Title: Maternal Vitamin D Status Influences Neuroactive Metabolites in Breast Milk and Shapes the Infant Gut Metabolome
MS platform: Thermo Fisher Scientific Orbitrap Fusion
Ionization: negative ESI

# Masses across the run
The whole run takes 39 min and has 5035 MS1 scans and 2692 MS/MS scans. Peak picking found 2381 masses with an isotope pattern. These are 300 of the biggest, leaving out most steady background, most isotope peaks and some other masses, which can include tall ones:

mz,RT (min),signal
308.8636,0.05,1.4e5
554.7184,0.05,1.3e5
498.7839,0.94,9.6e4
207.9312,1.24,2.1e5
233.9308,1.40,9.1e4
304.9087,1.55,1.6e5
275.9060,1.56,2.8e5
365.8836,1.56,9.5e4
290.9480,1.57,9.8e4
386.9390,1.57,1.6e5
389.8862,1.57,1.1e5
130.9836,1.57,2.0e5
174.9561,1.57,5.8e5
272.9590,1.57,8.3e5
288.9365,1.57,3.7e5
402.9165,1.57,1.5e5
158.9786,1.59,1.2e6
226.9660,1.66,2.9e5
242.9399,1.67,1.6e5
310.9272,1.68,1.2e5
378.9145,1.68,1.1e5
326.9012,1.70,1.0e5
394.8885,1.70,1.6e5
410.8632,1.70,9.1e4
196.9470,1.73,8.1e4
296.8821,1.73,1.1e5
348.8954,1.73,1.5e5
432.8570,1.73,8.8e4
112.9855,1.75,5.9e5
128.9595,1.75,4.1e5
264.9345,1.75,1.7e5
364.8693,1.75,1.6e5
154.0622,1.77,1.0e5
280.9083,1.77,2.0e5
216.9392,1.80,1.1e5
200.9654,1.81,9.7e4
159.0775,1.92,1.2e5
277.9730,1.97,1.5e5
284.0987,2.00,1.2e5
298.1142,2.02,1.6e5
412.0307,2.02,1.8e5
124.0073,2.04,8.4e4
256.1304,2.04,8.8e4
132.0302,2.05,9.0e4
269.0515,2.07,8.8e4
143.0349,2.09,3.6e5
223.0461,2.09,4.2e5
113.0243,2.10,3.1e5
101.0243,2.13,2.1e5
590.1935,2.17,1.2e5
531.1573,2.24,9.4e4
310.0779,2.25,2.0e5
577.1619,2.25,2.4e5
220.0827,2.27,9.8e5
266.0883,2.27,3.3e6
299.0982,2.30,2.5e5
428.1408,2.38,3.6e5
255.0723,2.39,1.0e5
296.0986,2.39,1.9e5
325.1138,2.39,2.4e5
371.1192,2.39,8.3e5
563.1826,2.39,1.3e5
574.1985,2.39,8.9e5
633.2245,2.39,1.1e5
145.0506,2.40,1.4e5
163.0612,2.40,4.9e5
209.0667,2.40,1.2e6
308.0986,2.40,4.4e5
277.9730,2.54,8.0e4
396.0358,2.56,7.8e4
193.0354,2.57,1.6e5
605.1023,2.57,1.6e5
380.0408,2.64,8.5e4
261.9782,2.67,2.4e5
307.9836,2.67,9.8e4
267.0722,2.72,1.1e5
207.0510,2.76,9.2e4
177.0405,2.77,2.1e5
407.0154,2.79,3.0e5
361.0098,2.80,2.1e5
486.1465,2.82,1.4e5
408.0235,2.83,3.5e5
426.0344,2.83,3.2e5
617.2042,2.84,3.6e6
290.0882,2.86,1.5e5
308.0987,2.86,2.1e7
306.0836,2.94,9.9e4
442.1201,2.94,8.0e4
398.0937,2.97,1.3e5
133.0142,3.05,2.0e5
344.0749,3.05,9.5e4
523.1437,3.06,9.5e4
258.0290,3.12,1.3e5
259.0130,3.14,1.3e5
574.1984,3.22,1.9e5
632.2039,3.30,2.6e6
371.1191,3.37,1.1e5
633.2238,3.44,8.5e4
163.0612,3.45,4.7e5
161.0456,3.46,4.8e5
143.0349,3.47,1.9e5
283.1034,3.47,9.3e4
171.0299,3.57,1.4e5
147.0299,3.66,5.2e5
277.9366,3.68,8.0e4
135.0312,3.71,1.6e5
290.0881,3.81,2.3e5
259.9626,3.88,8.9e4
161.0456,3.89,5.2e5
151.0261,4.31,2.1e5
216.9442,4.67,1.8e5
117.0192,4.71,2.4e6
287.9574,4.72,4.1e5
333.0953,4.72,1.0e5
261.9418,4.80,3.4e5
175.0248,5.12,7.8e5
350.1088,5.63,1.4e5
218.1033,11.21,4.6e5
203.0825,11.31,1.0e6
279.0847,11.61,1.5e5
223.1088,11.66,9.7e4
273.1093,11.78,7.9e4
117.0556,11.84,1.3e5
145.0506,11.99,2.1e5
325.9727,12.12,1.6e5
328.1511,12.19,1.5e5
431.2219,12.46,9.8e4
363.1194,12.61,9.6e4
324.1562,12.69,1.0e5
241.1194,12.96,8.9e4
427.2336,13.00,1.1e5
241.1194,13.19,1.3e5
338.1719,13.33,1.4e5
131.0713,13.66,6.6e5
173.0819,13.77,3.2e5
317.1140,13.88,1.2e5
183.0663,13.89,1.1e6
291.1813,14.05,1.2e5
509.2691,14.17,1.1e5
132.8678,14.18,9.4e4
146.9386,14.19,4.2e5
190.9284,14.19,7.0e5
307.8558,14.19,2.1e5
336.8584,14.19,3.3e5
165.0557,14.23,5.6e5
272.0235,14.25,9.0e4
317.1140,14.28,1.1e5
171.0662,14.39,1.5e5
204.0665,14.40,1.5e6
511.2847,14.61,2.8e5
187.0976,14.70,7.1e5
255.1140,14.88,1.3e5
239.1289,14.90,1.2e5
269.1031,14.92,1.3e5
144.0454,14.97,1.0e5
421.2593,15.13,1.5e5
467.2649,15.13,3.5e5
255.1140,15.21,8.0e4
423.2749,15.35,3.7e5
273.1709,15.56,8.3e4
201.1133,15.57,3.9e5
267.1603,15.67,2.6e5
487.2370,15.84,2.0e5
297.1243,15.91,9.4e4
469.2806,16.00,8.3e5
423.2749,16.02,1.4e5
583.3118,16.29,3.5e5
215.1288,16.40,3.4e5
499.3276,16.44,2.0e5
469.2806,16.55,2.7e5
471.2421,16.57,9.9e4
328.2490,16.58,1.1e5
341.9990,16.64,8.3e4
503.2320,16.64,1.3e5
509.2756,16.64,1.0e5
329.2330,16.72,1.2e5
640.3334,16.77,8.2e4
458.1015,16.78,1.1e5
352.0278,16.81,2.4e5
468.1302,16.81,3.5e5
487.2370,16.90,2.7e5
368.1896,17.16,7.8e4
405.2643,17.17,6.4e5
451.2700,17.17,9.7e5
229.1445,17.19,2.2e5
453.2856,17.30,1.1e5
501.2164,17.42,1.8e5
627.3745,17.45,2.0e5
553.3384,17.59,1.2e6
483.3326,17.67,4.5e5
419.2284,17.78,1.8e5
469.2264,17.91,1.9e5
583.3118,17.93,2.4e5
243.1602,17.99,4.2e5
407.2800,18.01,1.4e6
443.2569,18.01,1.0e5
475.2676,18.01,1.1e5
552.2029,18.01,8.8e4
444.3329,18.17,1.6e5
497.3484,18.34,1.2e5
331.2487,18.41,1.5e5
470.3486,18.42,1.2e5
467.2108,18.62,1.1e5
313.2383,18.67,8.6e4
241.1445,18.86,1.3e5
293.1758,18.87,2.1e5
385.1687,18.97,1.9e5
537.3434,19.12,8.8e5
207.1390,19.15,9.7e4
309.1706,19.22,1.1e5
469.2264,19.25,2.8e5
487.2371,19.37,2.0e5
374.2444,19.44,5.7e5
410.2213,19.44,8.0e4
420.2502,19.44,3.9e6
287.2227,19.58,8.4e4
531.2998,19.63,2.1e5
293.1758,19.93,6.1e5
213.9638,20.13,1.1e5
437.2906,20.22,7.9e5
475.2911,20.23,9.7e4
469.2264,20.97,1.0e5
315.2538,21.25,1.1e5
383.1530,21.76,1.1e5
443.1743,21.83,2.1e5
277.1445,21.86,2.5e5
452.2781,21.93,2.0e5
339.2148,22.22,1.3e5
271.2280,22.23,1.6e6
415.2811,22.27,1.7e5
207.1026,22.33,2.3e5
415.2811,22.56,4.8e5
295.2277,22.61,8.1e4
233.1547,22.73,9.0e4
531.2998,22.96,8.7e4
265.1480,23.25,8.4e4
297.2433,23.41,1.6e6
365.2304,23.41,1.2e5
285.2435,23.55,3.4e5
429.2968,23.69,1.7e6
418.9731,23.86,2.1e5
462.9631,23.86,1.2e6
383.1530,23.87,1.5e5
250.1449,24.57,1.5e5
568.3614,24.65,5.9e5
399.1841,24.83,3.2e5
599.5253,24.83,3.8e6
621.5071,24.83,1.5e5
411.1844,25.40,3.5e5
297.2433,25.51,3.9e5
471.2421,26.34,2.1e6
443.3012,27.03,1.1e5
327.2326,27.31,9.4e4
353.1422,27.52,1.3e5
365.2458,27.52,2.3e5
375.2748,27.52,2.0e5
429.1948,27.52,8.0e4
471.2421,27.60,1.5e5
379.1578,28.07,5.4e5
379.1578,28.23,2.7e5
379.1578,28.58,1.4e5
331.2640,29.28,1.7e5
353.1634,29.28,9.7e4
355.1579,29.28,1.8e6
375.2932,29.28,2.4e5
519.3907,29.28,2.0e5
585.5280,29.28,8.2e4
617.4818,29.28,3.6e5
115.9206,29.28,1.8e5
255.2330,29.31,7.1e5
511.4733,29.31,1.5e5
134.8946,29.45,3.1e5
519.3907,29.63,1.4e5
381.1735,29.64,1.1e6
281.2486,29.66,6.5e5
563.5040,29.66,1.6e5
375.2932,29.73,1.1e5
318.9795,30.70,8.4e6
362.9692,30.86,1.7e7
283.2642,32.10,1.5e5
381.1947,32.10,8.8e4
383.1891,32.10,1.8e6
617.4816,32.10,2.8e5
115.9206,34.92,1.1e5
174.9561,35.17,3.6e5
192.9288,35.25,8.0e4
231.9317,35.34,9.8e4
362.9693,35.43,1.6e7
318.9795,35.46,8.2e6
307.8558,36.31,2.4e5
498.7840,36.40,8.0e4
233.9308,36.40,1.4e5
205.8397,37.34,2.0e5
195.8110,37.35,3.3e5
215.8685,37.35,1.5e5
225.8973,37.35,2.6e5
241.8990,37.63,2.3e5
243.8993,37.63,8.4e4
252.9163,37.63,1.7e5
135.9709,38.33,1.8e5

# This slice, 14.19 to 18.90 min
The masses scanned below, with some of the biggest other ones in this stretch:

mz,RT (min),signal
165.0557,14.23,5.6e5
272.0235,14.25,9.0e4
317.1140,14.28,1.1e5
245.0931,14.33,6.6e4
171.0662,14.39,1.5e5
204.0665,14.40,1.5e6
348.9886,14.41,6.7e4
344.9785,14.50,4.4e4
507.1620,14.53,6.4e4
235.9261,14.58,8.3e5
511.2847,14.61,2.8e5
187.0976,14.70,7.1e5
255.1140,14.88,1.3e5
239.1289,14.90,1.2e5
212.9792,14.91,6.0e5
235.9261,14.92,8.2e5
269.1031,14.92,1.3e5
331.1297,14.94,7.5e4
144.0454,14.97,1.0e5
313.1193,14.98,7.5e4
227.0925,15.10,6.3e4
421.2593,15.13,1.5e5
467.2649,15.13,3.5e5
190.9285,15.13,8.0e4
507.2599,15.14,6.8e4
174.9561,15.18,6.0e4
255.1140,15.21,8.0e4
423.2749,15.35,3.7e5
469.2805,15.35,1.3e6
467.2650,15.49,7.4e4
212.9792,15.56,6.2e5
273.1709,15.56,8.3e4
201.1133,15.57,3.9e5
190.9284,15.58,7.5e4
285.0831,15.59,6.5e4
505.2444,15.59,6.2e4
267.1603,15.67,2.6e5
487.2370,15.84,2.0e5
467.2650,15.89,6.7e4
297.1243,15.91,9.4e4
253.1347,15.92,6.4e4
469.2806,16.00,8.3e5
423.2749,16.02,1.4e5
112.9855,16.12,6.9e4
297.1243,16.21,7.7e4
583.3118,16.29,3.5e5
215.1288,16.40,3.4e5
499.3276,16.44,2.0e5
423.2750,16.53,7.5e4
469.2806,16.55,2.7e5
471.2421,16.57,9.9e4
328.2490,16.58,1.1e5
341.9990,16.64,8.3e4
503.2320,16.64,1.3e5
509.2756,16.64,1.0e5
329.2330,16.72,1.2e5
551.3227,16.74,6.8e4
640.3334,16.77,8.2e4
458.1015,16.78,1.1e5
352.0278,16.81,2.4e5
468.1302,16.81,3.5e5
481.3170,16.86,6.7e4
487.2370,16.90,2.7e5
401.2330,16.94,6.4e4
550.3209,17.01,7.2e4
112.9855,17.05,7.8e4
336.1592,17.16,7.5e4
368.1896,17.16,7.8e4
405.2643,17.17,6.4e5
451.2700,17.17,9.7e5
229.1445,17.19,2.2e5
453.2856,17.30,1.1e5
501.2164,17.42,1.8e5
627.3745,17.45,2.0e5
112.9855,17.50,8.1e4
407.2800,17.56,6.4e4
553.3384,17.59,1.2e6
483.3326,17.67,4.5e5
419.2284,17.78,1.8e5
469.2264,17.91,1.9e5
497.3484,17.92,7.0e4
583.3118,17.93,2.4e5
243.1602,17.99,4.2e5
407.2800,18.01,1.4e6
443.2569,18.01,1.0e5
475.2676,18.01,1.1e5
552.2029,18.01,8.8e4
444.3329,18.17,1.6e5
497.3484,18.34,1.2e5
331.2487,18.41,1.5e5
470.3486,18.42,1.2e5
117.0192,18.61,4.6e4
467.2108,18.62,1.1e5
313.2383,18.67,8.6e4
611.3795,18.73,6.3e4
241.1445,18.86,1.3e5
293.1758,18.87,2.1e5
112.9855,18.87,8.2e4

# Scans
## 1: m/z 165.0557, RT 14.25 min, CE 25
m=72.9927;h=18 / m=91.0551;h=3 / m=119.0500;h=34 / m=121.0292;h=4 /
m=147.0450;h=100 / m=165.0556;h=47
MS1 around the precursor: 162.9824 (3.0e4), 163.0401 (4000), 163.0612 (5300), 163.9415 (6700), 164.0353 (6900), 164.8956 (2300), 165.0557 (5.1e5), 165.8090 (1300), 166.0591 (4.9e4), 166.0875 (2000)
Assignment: Composition C9H9O3-; not identified further. (p = 1.00).
Peak formulas, by exact mass:
  165.0556 = precursor
  147.0450 = C9H7O2-
  119.0500 = C8H7O-
  72.9927 = C2HO3-

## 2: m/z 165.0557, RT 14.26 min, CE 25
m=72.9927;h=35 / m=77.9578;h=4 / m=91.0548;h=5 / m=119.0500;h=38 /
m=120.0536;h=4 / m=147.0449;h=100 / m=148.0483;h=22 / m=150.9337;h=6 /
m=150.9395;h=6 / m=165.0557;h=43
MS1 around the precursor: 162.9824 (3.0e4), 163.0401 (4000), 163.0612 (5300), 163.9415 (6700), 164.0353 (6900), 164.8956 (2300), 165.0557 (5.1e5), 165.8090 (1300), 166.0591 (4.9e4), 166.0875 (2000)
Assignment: Putatively 3-phenyllactic acid (C9H10O3, [M-H]-): O=C(O)C(O)Cc1ccccc1.
Peak formulas, by exact mass:
  165.0557 = precursor
  147.0449 = C9H7O2-
  119.0500 = C8H7O-
  91.0548 = C7H7- (piece *Cc1ccccc1)
  72.9927 = C2HO3-

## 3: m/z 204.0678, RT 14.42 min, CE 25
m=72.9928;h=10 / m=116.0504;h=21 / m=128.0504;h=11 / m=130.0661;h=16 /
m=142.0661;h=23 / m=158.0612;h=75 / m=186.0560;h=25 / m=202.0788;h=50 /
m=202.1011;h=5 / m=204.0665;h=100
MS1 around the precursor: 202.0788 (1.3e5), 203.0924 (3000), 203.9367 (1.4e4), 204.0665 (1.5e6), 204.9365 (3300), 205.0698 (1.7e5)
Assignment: Composition C11H10NO3-; not identified further. (p = 0.92).
Peak formulas, by exact mass:
  204.0665 = precursor
  186.0560 = C11H8NO2-
  158.0612 = C10H8NO-
  142.0661 = C10H8N-
  130.0661 = C9H8N-
  128.0504 = C9H6N-
  116.0504 = C8H6N-
  72.9928 = C2HO3-

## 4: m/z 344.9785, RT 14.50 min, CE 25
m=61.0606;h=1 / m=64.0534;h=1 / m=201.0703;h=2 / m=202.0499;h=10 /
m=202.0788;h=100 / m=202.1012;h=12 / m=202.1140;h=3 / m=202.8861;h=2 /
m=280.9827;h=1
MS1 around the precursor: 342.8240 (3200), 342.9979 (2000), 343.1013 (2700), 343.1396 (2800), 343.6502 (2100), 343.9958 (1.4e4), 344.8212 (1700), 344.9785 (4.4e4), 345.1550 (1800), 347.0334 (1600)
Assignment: Tentative formulas, best first: C16H11BrClN2-, score 0.18.

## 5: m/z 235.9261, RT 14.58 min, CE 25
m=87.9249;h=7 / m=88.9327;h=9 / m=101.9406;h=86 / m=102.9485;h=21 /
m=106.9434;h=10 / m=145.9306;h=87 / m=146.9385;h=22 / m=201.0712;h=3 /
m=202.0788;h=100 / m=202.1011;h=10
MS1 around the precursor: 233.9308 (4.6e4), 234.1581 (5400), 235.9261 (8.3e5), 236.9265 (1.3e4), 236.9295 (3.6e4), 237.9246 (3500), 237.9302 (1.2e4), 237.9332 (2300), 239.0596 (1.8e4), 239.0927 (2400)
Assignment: Likely inorganic or metal-containing ion. (p = 0.80)

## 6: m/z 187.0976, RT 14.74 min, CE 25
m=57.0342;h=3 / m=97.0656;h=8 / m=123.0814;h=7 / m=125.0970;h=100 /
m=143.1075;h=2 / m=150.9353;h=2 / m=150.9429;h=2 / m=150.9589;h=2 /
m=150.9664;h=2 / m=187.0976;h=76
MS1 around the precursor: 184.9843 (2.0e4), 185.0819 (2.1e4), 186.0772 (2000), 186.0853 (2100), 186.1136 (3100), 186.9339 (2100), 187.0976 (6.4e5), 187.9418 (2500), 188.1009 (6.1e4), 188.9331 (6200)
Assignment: Azelaic acid, C9H16O4, [M-H]-, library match (level 2). SMILES OC(=O)CCCCCCCC(=O)O In shorthand, FA 9:1;O2.
Peak formulas, by exact mass:
  187.0976 = precursor
  143.1075 = C8H15O2-
  125.0970 = C8H13O-
  123.0814 = C8H11O-
  97.0656 = C6H9O-
  57.0342 = C3H5O-

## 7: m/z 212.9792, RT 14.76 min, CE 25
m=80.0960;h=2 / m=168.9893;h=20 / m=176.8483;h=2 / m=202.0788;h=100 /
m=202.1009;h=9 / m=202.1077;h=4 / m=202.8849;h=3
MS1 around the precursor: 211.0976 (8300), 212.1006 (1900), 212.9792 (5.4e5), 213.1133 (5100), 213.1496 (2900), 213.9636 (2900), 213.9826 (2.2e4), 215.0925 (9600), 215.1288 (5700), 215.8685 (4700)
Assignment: Composition C4F7O2-; not identified further. Much of the strong signal is not assigned to this ion.

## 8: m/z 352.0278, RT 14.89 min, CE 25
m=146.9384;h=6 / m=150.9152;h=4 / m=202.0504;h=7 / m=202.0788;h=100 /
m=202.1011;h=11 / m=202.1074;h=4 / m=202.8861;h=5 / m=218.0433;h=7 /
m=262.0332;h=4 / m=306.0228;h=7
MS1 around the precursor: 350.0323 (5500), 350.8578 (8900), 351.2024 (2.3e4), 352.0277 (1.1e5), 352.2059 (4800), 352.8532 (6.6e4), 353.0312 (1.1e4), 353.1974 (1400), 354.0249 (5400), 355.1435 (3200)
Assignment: Tentative formulas, best first: C18H10NO5S-, score 0.24.

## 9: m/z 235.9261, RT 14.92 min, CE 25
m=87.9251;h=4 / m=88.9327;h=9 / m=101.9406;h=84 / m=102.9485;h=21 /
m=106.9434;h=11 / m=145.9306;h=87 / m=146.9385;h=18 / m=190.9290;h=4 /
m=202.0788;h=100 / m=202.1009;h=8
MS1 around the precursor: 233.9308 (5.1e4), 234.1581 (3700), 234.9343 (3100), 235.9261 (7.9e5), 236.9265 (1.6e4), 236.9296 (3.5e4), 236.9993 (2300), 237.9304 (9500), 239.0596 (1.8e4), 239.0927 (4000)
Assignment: Likely inorganic or metal-containing ion. (p = 0.80)

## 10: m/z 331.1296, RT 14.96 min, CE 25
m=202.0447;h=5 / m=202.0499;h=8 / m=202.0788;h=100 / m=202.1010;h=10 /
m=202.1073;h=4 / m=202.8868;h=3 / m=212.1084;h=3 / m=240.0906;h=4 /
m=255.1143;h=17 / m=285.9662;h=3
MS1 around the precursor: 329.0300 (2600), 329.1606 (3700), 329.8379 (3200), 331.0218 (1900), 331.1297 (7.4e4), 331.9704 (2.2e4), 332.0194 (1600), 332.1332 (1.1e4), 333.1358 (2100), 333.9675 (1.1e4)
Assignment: C17H19N2O5- fits the precursor's mass; [M-H]- of C17H20N2O5. Structure not assigned.
Peak formulas, by exact mass:
  255.1143 = C15H15N2O2-
  202.0499 = C11H8NO3-

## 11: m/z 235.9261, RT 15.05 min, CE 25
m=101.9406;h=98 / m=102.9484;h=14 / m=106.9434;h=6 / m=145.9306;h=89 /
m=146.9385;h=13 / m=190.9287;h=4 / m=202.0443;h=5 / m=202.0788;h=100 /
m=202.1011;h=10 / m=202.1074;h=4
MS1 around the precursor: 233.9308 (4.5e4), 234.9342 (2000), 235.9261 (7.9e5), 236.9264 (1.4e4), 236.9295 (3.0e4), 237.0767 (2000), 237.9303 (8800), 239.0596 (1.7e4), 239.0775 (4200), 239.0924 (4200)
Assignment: Likely inorganic or metal-containing ion. (p = 0.80)

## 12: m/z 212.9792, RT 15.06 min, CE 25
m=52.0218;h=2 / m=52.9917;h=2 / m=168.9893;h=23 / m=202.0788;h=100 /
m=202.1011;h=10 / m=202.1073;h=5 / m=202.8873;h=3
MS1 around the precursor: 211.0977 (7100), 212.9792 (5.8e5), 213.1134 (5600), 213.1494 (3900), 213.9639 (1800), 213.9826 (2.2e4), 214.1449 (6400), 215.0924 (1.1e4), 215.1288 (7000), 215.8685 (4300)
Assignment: Composition C4F7O2-; not identified further. Much of the strong signal is not assigned to this ion.

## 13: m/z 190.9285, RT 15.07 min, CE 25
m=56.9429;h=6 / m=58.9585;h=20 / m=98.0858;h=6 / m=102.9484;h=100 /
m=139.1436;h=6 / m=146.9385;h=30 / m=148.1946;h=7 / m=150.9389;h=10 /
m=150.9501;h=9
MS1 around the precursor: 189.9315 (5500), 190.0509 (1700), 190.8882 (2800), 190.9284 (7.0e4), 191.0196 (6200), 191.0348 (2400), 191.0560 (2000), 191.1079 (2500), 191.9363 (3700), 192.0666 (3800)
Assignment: Likely inorganic or metal-containing ion. (p = 0.80)

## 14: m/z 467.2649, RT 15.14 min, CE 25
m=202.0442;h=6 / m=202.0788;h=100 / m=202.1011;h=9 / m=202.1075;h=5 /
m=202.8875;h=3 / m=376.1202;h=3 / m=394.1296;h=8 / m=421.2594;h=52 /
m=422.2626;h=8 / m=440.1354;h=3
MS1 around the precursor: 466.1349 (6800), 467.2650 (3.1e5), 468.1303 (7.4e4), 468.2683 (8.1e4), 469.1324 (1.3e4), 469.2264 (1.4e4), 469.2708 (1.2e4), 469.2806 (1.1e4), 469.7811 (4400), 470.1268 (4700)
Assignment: Best ion formula, uncertain: C25H39O8-. (p = 0.61).
Peak formulas, by exact mass:
  421.2594 = C24H37O6-

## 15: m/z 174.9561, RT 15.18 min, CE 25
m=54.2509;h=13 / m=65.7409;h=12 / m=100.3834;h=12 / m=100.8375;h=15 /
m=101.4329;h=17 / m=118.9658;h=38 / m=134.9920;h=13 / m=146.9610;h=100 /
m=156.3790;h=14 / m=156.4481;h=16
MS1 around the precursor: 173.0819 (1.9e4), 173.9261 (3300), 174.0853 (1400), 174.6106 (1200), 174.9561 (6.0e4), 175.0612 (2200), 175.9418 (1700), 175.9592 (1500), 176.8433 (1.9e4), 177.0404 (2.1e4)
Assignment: Best ion formula, uncertain: CH5O6P2-. Much of the strong signal is not assigned to this ion.

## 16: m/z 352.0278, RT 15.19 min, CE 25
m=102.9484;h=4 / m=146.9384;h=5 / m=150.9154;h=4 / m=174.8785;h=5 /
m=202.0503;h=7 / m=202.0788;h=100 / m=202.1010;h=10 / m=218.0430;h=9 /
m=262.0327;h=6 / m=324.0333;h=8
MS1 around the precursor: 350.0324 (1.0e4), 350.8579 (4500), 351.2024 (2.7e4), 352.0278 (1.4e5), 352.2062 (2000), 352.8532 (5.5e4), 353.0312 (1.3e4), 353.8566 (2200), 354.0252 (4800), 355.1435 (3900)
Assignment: Tentative formulas, best first: C18H10NO5S-, score 0.27.

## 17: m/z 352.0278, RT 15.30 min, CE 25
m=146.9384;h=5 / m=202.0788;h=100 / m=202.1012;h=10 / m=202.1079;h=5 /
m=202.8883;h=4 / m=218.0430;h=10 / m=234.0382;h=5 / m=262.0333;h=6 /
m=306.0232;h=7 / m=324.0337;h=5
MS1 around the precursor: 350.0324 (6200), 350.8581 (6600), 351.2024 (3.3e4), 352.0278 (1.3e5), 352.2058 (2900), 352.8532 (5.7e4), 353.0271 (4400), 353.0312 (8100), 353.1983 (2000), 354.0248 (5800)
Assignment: Tentative formulas, best first: C18H10NO5S-, score 0.25.

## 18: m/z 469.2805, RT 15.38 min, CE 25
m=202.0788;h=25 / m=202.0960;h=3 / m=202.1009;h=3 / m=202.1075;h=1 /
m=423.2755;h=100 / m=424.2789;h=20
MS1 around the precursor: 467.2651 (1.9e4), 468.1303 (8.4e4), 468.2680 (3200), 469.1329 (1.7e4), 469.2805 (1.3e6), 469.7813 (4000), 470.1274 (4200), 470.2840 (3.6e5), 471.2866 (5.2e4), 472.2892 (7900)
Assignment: Composition C25H41O8-; not identified further. (p = 0.98).
Peak formulas, by exact mass:
  423.2755 = C24H39O6-

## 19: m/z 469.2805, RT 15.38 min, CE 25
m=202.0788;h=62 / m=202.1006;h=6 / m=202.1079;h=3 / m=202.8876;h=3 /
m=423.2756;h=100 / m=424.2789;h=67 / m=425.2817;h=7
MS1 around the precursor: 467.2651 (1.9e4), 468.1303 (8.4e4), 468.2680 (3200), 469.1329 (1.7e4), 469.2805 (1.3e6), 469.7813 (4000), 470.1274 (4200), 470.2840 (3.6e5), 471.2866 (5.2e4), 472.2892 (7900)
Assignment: Composition C25H41O8-; not identified further. (p = 0.98).
Peak formulas, by exact mass:
  423.2756 = C24H39O6-

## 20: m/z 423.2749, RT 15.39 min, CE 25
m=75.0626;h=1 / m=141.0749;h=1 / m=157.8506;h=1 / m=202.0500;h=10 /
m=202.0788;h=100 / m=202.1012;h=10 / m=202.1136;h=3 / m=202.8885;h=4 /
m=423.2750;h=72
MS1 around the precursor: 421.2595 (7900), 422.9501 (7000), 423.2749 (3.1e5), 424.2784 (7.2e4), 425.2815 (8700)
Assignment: Elutes with scan 18, which has this ion among its fragments, so it may be a piece formed before the scan. From this scan alone: C24H39O6-; most likely C24H40O6 as [M-H]-. No structure assigned. Another ion of the same compound would help confirm this. (p = 0.79)

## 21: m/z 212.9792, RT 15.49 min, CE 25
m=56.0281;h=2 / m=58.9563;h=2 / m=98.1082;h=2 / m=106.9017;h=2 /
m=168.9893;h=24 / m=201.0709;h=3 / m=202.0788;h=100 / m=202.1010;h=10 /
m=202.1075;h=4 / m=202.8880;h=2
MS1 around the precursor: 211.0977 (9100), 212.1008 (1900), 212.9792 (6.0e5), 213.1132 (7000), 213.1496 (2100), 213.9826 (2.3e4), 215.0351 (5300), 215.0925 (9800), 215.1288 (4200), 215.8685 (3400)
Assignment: Composition C4F7O2-; not identified further. Much of the strong signal is not assigned to this ion.

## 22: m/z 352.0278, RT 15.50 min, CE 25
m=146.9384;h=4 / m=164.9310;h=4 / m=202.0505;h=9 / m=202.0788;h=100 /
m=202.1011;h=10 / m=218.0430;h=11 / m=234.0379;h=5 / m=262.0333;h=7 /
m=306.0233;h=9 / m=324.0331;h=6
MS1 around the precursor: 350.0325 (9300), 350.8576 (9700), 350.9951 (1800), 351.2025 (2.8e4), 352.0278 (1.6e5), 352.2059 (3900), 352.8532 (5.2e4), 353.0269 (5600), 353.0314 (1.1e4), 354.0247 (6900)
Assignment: Tentative formulas, best first: C18H10NO5S-, score 0.28.

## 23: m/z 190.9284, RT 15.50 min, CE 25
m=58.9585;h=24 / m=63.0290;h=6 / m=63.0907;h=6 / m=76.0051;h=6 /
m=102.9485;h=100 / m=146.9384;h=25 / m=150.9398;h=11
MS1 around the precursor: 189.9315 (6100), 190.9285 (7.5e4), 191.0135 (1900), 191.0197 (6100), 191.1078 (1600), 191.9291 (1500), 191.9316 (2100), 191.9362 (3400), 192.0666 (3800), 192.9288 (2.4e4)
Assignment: Likely inorganic or metal-containing ion. (p = 0.80)

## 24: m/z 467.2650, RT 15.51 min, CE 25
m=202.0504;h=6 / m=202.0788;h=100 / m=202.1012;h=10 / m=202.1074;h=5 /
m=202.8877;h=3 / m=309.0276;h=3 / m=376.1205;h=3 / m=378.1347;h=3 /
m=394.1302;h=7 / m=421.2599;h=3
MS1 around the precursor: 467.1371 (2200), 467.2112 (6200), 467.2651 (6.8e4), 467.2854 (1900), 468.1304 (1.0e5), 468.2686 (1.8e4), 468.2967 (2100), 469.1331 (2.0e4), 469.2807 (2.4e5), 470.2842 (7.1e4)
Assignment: Best ion formula, uncertain: C25H39O8-. (p = 0.61)

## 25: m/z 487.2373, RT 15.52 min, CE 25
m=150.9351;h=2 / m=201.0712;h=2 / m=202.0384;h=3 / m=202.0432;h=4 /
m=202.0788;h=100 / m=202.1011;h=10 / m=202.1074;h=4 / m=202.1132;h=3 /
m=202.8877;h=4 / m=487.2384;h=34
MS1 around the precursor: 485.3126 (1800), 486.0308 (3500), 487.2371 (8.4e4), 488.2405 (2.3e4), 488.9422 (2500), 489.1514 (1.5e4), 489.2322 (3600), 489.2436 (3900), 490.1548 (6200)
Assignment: Tentative formulas, best first: C25H35N4O4S-, score 0.08.

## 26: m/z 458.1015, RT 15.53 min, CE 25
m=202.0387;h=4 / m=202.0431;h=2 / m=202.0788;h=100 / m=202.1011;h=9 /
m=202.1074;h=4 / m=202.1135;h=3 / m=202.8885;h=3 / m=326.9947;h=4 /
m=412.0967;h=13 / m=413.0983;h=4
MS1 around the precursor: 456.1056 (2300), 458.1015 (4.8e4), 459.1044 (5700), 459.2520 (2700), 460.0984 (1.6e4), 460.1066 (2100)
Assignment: Tentative formulas, best first: C21H20N3O7S-, score 0.18. Neutral losses: CH2O2 to 412.0967.

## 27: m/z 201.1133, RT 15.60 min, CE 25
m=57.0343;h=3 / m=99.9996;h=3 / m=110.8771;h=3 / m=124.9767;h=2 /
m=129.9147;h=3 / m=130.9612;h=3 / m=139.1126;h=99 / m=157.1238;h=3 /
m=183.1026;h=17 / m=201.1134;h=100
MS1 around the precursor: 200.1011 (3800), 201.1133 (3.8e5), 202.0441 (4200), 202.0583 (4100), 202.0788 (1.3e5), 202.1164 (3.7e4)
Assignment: C10H17O4-; most likely C10H18O4 as [M-H]-. No structure assigned. (p = 0.89).
Ranked candidates for C10H18O4 [M-H]-:
  Sebacic acid, O=C(O)CCCCCCCCC(=O)O 15%
  something else 85%
Peak formulas, by exact mass:
  201.1134 = precursor
  183.1026 = C10H15O3-
  139.1126 = C9H15O-

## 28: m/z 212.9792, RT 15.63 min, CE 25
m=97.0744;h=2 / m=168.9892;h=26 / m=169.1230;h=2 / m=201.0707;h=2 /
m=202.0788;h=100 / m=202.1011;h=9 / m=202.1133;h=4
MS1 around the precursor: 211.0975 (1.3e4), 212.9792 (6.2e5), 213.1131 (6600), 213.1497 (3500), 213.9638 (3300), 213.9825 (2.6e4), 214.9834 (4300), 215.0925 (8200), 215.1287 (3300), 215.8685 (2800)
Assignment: Composition C4F7O2-; not identified further. Much of the strong signal is not assigned to this ion.

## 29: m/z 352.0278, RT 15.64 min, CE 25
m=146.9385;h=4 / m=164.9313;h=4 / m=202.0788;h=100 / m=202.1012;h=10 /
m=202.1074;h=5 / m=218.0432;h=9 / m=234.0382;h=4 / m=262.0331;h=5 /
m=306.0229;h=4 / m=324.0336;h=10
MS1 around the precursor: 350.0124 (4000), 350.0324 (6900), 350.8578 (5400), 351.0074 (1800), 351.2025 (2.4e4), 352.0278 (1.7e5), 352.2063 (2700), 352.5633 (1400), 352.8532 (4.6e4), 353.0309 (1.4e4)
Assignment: Tentative formulas, best first: C18H10NO5S-, score 0.20.

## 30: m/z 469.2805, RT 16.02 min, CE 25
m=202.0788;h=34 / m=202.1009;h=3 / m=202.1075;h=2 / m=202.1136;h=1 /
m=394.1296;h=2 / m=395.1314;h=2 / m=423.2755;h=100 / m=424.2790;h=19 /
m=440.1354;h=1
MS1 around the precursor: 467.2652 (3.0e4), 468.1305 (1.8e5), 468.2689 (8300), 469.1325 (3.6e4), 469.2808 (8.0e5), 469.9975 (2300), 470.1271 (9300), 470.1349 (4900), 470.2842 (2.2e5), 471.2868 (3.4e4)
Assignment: Composition C25H41O8-; not identified further. (p = 0.98).
Peak formulas, by exact mass:
  423.2755 = C24H39O6-

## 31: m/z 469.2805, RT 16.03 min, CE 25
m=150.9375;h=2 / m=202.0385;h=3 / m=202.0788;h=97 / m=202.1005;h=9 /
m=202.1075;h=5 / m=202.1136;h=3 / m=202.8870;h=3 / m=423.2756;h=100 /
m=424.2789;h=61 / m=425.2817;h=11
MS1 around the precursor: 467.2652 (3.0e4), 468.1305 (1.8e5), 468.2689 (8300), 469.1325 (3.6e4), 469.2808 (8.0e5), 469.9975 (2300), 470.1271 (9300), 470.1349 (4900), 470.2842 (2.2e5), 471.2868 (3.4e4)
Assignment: Composition C25H41O8-; not identified further. (p = 0.98).
Peak formulas, by exact mass:
  423.2756 = C24H39O6-

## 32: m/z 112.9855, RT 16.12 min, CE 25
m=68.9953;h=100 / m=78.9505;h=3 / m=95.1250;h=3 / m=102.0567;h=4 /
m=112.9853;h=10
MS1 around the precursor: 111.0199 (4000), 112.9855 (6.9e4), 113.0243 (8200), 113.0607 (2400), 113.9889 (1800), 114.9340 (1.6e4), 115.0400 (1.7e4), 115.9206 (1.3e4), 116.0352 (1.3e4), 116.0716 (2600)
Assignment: C2F3O2-; most likely C2HF3O2 as [M-H]-. No structure assigned. (p = 0.98). Likely class: Carboxylic acids and derivatives.
Ranked candidates for C2HF3O2 [M-H]-:
  Trifluoroacetic acid, O=C(O)C(F)(F)F 49%
  2,2-difluoro-2-hydroxyacetyl fluoride, O=C(F)C(O)(F)F 10%
  difluoromethyl carbonofluoridate, O=C(F)OC(F)F 5%
  something else 36%
Peak formulas, by exact mass:
  112.9853 = precursor
  68.9953 = CF3-

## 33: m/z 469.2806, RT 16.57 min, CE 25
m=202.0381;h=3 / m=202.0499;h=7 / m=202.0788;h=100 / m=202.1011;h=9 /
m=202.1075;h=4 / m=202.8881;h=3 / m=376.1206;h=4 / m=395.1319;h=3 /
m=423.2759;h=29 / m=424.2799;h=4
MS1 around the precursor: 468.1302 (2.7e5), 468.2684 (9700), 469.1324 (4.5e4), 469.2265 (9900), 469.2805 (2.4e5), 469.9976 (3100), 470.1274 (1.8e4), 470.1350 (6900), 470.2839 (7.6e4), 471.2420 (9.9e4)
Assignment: Composition C25H41O8-; not identified further. (p = 0.98).
Peak formulas, by exact mass:
  423.2759 = C24H39O6-

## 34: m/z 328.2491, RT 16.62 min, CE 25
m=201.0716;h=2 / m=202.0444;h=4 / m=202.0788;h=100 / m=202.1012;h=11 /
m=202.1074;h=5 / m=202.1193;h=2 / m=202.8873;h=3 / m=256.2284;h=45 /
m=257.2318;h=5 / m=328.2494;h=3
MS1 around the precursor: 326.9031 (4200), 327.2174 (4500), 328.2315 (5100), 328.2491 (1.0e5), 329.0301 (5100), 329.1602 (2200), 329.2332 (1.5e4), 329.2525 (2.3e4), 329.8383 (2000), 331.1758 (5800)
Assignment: C18H34NO4-; most likely C18H35NO4 as [M-H]-. No structure assigned. Much of the strong signal is not assigned to this ion.

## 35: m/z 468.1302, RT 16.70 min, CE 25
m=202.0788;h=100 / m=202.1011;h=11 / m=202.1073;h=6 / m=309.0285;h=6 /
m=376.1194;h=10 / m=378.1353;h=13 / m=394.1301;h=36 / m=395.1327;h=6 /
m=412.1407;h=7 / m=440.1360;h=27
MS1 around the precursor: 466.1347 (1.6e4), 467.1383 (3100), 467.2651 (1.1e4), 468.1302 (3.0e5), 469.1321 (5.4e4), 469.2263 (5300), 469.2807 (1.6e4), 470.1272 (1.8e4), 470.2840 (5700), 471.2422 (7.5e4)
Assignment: Neutral losses: CO to 440.1360, C2H2O3 to 394.1301.

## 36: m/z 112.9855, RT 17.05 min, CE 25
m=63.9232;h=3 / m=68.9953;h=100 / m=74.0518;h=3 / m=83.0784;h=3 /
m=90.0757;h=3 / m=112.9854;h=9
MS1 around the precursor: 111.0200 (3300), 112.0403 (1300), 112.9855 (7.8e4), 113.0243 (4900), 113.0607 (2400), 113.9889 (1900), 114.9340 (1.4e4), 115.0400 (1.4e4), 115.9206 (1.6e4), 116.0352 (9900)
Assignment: C2F3O2-; most likely C2HF3O2 as [M-H]-. No structure assigned. (p = 0.98).
Ranked candidates for C2HF3O2 [M-H]-:
  Trifluoroacetic acid, O=C(O)C(F)(F)F 48%
  2,2-difluoro-2-hydroxyacetyl fluoride, O=C(F)C(O)(F)F 10%
  difluoromethyl carbonofluoridate, O=C(F)OC(F)F 5%
  something else 37%
Peak formulas, by exact mass:
  112.9854 = precursor
  68.9953 = CF3-

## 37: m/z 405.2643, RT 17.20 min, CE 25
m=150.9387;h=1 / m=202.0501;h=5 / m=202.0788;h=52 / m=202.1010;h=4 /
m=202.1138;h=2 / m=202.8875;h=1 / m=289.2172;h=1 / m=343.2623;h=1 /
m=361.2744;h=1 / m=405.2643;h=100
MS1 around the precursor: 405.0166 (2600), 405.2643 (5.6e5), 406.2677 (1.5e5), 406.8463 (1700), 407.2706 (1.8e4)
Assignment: C24H37O5-; most likely C24H38O5 as [M-H]-. No structure assigned. (p = 0.96).
Ranked candidates for C24H38O5 [M-H]-:
  7-Ketodeoxycholic acid, CC(CCC(=O)O)C1CCC2C3C(=O)CC4CC(O)CCC4(C)C3CC(O)C12C 18%
  something else 82%

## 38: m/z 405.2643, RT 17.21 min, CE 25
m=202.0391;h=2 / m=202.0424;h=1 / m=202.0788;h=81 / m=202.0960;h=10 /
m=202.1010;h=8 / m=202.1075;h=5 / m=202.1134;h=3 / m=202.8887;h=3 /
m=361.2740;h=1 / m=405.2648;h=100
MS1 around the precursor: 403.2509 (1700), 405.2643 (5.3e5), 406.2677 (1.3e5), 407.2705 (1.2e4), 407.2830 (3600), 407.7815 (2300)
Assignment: C24H37O5-; most likely C24H38O5 as [M-H]-. No structure assigned. (p = 0.96).
Ranked candidates for C24H38O5 [M-H]-:
  7-Ketodeoxycholic acid, CC(CCC(=O)O)C1CCC2C3C(=O)CC4CC(O)CCC4(C)C3CC(O)C12C 18%
  something else 82%

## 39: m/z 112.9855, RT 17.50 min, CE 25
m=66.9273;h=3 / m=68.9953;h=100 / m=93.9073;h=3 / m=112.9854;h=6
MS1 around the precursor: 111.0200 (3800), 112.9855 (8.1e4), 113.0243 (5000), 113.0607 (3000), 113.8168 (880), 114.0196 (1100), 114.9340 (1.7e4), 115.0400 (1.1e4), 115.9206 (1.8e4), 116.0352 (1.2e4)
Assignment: C2F3O2-; most likely C2HF3O2 as [M-H]-. No structure assigned. (p = 0.98).
Ranked candidates for C2HF3O2 [M-H]-:
  Trifluoroacetic acid, O=C(O)C(F)(F)F 50%
  2,2-difluoro-2-hydroxyacetyl fluoride, O=C(F)C(O)(F)F 10%
  difluoromethyl carbonofluoridate, O=C(F)OC(F)F 5%
  something else 35%
Peak formulas, by exact mass:
  112.9854 = precursor
  68.9953 = CF3-

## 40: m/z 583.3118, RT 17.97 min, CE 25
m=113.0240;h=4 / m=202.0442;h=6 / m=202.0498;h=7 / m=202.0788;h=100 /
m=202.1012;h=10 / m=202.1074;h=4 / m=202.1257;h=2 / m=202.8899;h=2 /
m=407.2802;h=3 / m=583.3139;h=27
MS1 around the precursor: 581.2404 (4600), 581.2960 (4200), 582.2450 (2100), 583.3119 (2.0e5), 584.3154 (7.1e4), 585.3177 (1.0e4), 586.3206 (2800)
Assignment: Best ion formula, uncertain: C30H47O11-. (p = 0.50).
Ranked candidates for C30H48O11 [M-H]-:
  Cholic acid glucuronide, CC(CCC(=O)O)C1CCC2C3C(O)CC4CC(OC5OC(C(=O)O)C(O)C(O)C5O)CCC4(C)C3CC(O)C12C 4%
  choloyl-24-O-(beta-glucuronate), CC(CCC(=O)OC1OC(C(=O)O)C(O)C(O)C1O)C1CCC2C3C(O)CC4CC(O)CCC4(C)C3CC(O)C12C 4%
  hyocholoyl-24-O-(beta-glucuronate), CC(CCC(=O)OC1OC(C(=O)O)C(O)C(O)C1O)C1CCC2C3C(O)C(O)C4CC(O)CCC4(C)C3CCC12C 4%
  something else 88%

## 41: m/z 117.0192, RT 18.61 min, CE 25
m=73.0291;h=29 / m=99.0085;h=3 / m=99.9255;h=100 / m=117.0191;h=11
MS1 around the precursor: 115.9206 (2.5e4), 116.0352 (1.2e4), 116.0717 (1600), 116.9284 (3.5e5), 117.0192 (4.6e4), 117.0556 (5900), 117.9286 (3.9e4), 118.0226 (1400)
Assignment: C4H5O4-; most likely C4H6O4 as [M-H]-. No structure assigned. The spectrum may be mixed.

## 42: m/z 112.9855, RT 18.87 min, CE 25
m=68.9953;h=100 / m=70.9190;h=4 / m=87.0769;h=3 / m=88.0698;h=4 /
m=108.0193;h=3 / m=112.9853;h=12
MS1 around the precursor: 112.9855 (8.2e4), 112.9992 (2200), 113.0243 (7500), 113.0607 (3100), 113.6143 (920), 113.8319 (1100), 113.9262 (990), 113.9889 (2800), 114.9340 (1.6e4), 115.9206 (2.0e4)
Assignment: C2F3O2-; most likely C2HF3O2 as [M-H]-. No structure assigned. (p = 0.98). Likely class: Carboxylic acids and derivatives.
Ranked candidates for C2HF3O2 [M-H]-:
  Trifluoroacetic acid, O=C(O)C(F)(F)F 48%
  2,2-difluoro-2-hydroxyacetyl fluoride, O=C(F)C(O)(F)F 9%
  difluoromethyl carbonofluoridate, O=C(F)OC(F)F 5%
  something else 38%
Peak formulas, by exact mass:
  112.9853 = precursor
  68.9953 = CF3-

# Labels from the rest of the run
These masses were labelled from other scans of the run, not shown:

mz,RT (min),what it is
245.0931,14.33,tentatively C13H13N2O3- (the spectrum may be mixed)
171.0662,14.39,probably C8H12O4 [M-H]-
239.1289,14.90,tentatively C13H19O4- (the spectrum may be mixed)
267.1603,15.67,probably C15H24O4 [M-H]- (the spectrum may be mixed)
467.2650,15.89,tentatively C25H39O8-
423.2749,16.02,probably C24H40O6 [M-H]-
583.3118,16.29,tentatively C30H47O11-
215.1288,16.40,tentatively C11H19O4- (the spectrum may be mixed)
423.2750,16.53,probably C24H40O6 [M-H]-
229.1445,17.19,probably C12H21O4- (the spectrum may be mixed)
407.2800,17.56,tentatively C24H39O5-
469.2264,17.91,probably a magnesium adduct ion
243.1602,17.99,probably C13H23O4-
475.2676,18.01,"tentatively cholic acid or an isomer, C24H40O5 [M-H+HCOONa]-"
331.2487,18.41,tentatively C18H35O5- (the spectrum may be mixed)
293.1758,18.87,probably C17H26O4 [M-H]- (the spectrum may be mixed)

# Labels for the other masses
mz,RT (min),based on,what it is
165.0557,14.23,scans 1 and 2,"putatively 3-phenyllactic acid, C9H10O3 [M-H]-"
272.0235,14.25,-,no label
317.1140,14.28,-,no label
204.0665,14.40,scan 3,C11H10NO3-
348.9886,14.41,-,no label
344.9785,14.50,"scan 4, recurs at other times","no label (perhaps background, or a peak's tail)"
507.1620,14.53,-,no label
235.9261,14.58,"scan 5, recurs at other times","probably an inorganic or metal-containing ion (perhaps background, or a peak's tail)"
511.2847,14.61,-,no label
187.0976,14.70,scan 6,"putatively Azelaic acid, C9H16O4 [M-H]-"
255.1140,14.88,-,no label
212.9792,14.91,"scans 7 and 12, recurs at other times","probably C4F7O2- (the spectrum may be mixed) (perhaps background, or a peak's tail)"
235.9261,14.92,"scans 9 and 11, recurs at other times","probably an inorganic or metal-containing ion (perhaps background, or a peak's tail)"
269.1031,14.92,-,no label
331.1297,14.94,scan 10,probably C17H20N2O5 [M-H]-
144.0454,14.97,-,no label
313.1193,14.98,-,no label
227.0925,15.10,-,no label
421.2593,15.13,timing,probably an in-source fragment of the molecule that gives 467.2649 (tentatively C25H39O8-)
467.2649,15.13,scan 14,tentatively C25H39O8-
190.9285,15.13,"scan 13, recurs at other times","probably an inorganic or metal-containing ion (perhaps background, or a peak's tail)"
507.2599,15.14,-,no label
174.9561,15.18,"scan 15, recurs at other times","tentatively CH5O6P2- (the spectrum may be mixed) (perhaps background, or a peak's tail)"
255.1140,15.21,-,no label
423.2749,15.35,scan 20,probably C24H40O6 [M-H]-
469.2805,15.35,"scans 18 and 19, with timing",probably [M+HCOO]- of the molecule that gives 423.2749 (C24H40O6)
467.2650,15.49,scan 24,tentatively C25H39O8-
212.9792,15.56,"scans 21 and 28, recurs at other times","probably C4F7O2- (the spectrum may be mixed) (perhaps background, or a peak's tail)"
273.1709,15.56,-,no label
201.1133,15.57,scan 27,probably C10H18O4 [M-H]-
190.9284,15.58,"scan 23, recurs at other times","probably an inorganic or metal-containing ion (perhaps background, or a peak's tail)"
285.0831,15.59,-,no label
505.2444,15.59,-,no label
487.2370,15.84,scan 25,no label
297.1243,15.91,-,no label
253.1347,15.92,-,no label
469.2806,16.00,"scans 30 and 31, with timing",probably [M+HCOO]- of the molecule that gives 423.2749 (C24H40O6)
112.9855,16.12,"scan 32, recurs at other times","probably C2HF3O2 [M-H]- (perhaps background, or a peak's tail)"
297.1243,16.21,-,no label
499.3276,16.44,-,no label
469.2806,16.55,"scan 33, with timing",probably [M+HCOO]- of the molecule that gives 423.2750 (C24H40O6)
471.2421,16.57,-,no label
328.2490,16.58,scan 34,probably C18H35NO4 [M-H]- (the spectrum may be mixed)
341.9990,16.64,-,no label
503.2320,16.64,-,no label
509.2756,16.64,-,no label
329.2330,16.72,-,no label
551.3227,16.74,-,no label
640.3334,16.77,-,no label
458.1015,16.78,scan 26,no label
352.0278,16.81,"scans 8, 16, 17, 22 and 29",no label
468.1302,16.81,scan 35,no label
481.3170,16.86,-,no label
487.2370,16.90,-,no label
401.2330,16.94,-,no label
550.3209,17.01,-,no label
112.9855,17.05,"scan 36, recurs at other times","probably C2HF3O2 [M-H]- (perhaps background, or a peak's tail)"
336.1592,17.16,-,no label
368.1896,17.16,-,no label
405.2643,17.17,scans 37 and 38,probably C24H38O5 [M-H]-
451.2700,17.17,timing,probably [M+HCOO]- of the molecule that gives 405.2643 (C24H38O5)
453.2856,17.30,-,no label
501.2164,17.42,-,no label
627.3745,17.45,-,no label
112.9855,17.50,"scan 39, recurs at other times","probably C2HF3O2 [M-H]- (perhaps background, or a peak's tail)"
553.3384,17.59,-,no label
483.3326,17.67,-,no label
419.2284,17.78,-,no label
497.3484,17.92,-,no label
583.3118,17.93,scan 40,tentatively C30H47O11-
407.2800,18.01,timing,probably [M-H]- of the molecule that gives 475.2676 (tentatively cholic acid or an isomer)
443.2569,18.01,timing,probably [M+Cl]- of the molecule that gives 475.2676 (tentatively cholic acid or an isomer)
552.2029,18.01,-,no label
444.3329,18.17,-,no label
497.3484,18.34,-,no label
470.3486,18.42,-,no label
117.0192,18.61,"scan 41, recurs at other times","probably C4H6O4 [M-H]- (the spectrum may be mixed) (perhaps background, or a peak's tail)"
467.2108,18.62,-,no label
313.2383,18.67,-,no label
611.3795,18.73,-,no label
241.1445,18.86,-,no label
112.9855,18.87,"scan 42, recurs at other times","probably C2HF3O2 [M-H]- (perhaps background, or a peak's tail)"

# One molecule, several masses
- At 15.35 min, 2 masses probably come from one molecule, C24H40O6: 423.2749 [M-H]- and 469.2805 [M+HCOO]-.
- At 16.02 min, 2 masses probably come from one molecule, C24H40O6: 423.2749 [M-H]- and 469.2806 [M+HCOO]-.
- At 16.53 min, 2 masses probably come from one molecule, C24H40O6: 423.2750 [M-H]- and 469.2806 [M+HCOO]-.
- At 17.17 min, 2 masses probably come from one molecule, C24H38O5: 405.2643 [M-H]- and 451.2700 [M+HCOO]-.
- At 18.01 min, 3 masses probably come from one molecule, tentatively cholic acid or an isomer (C24H40O5): 475.2676 [M-H+HCOONa]-, 407.2800 [M-H]- and 443.2569 [M+Cl]-.